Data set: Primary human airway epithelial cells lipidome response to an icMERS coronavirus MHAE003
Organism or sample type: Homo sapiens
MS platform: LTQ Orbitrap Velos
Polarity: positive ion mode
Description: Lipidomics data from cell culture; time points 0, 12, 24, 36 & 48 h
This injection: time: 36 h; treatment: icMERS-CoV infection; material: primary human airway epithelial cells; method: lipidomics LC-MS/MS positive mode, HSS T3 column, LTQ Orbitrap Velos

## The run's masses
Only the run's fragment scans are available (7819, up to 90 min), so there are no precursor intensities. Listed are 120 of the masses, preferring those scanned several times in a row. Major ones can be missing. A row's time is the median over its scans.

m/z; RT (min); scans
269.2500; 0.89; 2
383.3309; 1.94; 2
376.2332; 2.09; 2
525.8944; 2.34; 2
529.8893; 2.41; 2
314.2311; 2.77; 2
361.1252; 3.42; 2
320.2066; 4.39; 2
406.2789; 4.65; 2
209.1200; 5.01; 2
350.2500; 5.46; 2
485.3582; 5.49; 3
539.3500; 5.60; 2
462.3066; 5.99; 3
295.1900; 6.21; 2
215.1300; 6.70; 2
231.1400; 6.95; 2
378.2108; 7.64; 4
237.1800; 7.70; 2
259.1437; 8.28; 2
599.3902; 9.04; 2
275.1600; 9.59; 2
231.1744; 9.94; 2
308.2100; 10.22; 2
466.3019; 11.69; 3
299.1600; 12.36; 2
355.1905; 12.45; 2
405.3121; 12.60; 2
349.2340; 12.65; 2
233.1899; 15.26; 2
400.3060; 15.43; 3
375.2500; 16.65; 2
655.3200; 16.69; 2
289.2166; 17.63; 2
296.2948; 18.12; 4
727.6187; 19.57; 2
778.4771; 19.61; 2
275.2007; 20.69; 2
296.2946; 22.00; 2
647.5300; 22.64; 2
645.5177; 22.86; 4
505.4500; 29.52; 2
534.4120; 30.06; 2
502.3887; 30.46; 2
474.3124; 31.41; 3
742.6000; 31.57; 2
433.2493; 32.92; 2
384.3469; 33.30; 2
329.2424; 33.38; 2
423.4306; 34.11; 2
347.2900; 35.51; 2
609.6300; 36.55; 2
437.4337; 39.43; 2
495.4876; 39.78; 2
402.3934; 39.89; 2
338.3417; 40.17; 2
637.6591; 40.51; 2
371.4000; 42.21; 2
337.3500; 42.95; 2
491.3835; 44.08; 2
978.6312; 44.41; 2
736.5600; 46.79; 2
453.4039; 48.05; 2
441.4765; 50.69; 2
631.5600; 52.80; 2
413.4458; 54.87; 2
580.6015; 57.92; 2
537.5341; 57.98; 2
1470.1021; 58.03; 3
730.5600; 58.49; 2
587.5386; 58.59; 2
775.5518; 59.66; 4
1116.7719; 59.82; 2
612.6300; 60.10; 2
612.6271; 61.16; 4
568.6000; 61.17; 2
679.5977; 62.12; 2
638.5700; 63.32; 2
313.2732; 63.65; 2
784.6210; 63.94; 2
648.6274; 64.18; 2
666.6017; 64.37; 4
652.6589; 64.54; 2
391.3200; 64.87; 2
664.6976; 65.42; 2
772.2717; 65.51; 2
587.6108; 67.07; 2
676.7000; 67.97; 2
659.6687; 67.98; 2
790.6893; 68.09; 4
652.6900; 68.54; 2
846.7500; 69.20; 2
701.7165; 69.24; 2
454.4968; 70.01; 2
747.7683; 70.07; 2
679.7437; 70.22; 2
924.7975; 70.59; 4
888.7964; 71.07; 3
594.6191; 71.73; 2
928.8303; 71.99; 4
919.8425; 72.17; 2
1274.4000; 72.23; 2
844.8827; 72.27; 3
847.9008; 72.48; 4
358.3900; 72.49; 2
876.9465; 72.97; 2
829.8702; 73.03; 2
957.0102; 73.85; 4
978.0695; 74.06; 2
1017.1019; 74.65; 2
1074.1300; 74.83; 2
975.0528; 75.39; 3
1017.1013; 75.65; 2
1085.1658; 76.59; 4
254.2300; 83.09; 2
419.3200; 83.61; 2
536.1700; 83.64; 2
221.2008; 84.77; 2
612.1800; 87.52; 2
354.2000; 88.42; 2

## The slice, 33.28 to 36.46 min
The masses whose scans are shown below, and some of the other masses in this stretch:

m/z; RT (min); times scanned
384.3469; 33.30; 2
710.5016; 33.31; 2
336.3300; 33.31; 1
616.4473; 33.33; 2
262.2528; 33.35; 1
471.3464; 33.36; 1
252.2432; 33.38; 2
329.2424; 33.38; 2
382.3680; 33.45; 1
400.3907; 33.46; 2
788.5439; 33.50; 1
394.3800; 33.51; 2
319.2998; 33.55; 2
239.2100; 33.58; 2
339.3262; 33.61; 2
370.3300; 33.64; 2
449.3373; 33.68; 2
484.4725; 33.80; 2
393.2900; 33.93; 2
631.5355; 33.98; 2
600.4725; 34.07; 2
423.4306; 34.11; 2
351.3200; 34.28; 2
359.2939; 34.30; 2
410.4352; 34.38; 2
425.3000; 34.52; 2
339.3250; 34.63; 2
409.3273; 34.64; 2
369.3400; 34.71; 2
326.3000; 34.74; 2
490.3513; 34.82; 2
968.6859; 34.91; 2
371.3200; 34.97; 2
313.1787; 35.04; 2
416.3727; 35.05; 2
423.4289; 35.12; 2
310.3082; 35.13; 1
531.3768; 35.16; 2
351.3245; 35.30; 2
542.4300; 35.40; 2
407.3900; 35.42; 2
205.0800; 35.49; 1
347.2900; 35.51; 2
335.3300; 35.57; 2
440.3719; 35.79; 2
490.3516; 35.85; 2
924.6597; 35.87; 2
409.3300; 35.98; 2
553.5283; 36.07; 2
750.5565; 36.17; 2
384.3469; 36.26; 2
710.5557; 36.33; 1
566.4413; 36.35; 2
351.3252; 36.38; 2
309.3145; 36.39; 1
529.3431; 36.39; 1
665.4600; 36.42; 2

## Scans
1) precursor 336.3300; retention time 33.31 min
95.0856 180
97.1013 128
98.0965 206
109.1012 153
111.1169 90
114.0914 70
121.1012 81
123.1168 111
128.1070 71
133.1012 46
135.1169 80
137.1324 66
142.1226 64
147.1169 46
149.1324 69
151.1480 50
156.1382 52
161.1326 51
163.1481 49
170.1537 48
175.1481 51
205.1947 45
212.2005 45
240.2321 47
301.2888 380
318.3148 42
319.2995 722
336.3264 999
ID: Low-mass fragments fit 135.1169 C10H15+, 133.1012 C10H13+, 123.1168 C9H15+, 121.1012 C9H13+, 111.1169 C8H15+, 109.1012 C8H13+, 98.0965 C6H12N+, 97.1013 C7H13+, 95.0856 C7H11+. Formula: undetermined. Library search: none.

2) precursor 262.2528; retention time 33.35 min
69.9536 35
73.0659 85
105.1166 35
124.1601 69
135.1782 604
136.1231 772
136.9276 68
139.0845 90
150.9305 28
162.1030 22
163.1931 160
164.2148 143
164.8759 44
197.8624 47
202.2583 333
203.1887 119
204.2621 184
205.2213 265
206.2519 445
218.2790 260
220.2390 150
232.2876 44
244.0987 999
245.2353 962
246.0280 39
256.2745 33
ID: Tentative composition C18H32N+. Much of the strong signal is not assigned to this ion.

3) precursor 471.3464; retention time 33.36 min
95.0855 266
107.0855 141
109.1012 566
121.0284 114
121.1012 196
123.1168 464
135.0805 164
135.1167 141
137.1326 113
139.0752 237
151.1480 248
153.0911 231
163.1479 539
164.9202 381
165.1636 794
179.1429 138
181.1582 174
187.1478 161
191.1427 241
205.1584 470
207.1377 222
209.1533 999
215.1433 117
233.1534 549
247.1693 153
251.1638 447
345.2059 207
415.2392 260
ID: C30H47O4+; most likely C30H46O4 as [M+H]+. No structure assigned.
Fragment ions: 345.2059: C21H29O4+; 251.1638: C15H23O3+; 247.1693: C16H23O2+; 233.1534: C15H21O2+; 215.1433: C15H19O+; 209.1533: C13H21O2+; 207.1377: C13H19O2+; 205.1584: C14H21O+; 191.1427: C13H19O+; 187.1478: C14H19+; 181.1582: C12H21O+; 179.1429: C12H19O+; 165.1636: C12H21+; 163.1479: C12H19+; 153.0911: C9H13O2+; 151.1480: C11H19+; 139.0752: C8H11O2+; 137.1326: C10H17+; 135.1167: C10H15+; 135.0805: C9H11O+; 123.1168: C9H15+; 121.1012: C9H13+; 121.0284: C7H5O2+; 109.1012: C8H13+; 107.0855: C8H11+; 95.0855: C7H11+

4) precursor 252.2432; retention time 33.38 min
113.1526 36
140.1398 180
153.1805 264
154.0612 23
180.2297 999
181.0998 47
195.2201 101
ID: Tentative composition C15H30N3+. This scan alone may not settle the call. Much of the strong signal is not assigned to this ion.

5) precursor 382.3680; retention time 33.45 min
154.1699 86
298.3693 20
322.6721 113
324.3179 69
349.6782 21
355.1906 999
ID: Tentative composition C24H48NO2+. Much of the strong signal is not assigned to this ion.

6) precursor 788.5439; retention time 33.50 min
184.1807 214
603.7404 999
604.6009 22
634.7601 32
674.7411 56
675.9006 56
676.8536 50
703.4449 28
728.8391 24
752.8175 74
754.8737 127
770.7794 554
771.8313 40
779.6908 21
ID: Tentative composition C42H79NO10P+. Much of the strong signal is not assigned to this ion.

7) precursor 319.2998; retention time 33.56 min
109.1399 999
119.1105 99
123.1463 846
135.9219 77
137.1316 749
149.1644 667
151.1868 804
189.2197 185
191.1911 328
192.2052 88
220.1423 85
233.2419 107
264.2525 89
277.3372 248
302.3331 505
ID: The ion is C22H39O+. This scan alone may not settle the call. Much of the strong signal is not assigned to this ion.

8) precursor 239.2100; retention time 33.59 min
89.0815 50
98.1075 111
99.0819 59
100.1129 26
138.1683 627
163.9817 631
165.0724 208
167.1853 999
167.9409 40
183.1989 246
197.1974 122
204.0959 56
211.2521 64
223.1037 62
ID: The ion is C14H27N2O+. This scan alone may not settle the call. Much of the strong signal is not assigned to this ion.

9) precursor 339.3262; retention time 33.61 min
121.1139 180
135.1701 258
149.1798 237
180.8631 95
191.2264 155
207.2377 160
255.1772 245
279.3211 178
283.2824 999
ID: The ion is C22H43O2+. This scan alone may not settle the call. Much of the strong signal is not assigned to this ion.

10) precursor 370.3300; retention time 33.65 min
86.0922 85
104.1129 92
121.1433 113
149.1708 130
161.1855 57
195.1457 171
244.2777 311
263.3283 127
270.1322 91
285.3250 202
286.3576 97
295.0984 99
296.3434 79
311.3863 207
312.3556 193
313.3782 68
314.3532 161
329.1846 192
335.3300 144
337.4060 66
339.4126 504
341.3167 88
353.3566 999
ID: Tentative composition C22H44NO3+. This scan alone may not settle the call. Much of the strong signal is not assigned to this ion.

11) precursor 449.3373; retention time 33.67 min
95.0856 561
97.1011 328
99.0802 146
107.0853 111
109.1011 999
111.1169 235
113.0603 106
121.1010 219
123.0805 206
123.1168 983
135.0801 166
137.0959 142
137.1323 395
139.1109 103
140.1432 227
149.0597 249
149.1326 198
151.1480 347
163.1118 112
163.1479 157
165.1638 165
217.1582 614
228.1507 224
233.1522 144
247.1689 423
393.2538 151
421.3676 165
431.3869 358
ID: Low-mass fragments fit 165.1638 C12H21+, 163.1479 C12H19+, 151.1480 C11H19+, 149.1326 C11H17+, 140.1432 C9H18N+, 137.1323 C10H17+, 123.1168 C9H15+, 121.1010 C9H13+, 113.0603 C6H9O2+, 111.1169 C8H15+, 109.1011 C8H13+, 107.0853 C8H11+, 97.1011 C7H13+, 95.0856 C7H11+. Candidate ion formulas, none certain: C26H45N2O4+, score 0.36. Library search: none.

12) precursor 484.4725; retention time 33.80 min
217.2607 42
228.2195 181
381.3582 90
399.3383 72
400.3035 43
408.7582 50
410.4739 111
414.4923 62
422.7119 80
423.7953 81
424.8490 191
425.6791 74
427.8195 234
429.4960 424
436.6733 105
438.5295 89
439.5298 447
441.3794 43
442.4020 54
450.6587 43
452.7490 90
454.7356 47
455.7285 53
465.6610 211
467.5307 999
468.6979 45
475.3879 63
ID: Tentative composition C30H62NO3+. This scan alone may not settle the call. Much of the strong signal is not assigned to this ion.

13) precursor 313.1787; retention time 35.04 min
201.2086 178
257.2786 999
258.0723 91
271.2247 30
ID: The ion is C20H25O3+. This scan alone may not settle the call. Much of the strong signal is not assigned to this ion.

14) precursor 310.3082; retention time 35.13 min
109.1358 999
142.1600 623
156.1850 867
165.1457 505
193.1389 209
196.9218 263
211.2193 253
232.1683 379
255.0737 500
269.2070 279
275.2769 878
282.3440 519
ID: Tentative composition C20H40NO+. This scan alone may not settle the call. Much of the strong signal is not assigned to this ion.

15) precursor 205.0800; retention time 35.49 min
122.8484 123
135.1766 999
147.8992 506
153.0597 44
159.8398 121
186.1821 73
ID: Tentative composition C6H10N6NaO+. Much of the strong signal is not assigned to this ion.

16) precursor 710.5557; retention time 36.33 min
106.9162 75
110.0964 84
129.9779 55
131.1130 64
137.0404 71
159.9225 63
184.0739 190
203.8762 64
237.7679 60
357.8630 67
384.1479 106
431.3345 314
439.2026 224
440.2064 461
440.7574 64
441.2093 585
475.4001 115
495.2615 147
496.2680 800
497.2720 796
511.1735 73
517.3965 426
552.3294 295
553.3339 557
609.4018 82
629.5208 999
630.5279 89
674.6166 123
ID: Tentative composition C41H76NO8+. Much of the strong signal is not assigned to this ion.

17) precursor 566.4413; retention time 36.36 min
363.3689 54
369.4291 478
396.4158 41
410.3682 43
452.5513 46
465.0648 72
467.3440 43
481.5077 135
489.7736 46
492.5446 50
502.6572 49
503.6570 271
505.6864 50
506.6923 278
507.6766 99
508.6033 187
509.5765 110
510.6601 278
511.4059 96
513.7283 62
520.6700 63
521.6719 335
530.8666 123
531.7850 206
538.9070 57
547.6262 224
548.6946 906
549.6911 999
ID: Tentative composition C33H60NO6+. This scan alone may not settle the call. Much of the strong signal is not assigned to this ion.

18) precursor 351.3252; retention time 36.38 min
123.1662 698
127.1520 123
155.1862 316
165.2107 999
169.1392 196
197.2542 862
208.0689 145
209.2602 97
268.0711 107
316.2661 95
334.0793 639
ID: The ion is C23H43O2+. This scan alone may not settle the call. Much of the strong signal is not assigned to this ion.

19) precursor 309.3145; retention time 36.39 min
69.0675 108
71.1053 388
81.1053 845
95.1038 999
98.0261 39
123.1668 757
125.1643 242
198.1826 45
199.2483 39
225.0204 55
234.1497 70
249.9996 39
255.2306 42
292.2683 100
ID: The ion is C21H41O+. This scan alone may not settle the call. Much of the strong signal is not assigned to this ion.

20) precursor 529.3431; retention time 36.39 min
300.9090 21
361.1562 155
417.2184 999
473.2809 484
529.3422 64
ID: Tentative composition C32H50O4P+.
Fragment ions: 529.3422: C32H50O4P+ precursor; 473.2809: C28H42O4P+; 417.2184: C24H34O4P+; 361.1562: C20H26O4P+

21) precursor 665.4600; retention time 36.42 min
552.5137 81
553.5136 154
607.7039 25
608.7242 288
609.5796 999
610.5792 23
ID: Tentative composition C42H64O4P+. The selected precursor is its M+2 isotope peak.

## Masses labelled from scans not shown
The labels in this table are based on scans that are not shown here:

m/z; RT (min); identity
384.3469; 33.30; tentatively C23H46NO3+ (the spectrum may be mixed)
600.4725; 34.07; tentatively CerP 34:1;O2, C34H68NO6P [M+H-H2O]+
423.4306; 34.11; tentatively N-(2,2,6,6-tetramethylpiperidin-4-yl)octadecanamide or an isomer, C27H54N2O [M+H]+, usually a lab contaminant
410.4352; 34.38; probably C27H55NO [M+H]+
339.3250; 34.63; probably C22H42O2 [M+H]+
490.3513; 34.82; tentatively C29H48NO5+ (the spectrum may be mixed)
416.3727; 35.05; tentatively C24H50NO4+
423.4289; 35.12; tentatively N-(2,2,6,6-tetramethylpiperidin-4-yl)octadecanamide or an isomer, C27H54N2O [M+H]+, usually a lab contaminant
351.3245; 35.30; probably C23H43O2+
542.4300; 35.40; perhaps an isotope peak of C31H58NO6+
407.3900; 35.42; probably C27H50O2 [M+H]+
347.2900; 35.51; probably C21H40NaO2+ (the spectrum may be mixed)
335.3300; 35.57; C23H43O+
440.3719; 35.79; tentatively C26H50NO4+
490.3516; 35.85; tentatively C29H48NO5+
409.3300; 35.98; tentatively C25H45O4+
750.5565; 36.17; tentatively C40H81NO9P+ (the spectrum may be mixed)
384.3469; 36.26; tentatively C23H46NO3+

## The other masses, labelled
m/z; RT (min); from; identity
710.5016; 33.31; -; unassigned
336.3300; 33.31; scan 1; unassigned
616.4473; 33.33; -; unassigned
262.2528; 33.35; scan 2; tentatively C18H32N+ (the spectrum may be mixed)
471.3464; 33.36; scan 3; probably C30H46O4 [M+H]+
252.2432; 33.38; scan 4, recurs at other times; tentatively C15H30N3+ (the spectrum may be mixed) (perhaps background, or a peak's tail)
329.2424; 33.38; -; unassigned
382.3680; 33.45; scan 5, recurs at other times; tentatively C24H48NO2+ (the spectrum may be mixed) (perhaps background, or a peak's tail)
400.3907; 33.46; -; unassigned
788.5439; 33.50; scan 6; tentatively C42H79NO10P+ (the spectrum may be mixed)
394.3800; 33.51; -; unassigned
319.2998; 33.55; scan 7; probably C22H39O+ (the spectrum may be mixed)
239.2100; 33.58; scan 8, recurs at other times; probably C14H27N2O+ (the spectrum may be mixed) (perhaps background, or a peak's tail)
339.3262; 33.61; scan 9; probably C22H43O2+ (the spectrum may be mixed)
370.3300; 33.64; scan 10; tentatively C22H44NO3+ (the spectrum may be mixed)
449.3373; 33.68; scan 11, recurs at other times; unassigned (perhaps background, or a peak's tail)
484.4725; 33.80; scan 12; tentatively C30H62NO3+ (the spectrum may be mixed)
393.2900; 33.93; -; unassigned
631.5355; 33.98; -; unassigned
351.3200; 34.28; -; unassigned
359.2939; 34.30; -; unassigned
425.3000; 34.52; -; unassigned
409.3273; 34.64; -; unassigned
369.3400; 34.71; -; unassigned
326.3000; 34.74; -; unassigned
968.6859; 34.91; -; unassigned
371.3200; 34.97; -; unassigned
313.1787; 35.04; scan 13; probably C20H25O3+ (the spectrum may be mixed)
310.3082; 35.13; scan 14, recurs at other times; tentatively C20H40NO+ (the spectrum may be mixed) (perhaps background, or a peak's tail)
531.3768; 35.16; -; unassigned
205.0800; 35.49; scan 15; tentatively C6H10N6NaO+ (the spectrum may be mixed)
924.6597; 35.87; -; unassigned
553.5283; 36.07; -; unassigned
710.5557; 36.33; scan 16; tentatively C41H76NO8+ (the spectrum may be mixed)
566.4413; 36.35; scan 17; tentatively C33H60NO6+ (the spectrum may be mixed)
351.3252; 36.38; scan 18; probably C23H43O2+ (the spectrum may be mixed)
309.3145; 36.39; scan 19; probably C21H41O+ (the spectrum may be mixed)
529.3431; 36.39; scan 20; tentatively C32H50O4P+
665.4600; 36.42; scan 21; perhaps an isotope peak of C42H64O4P+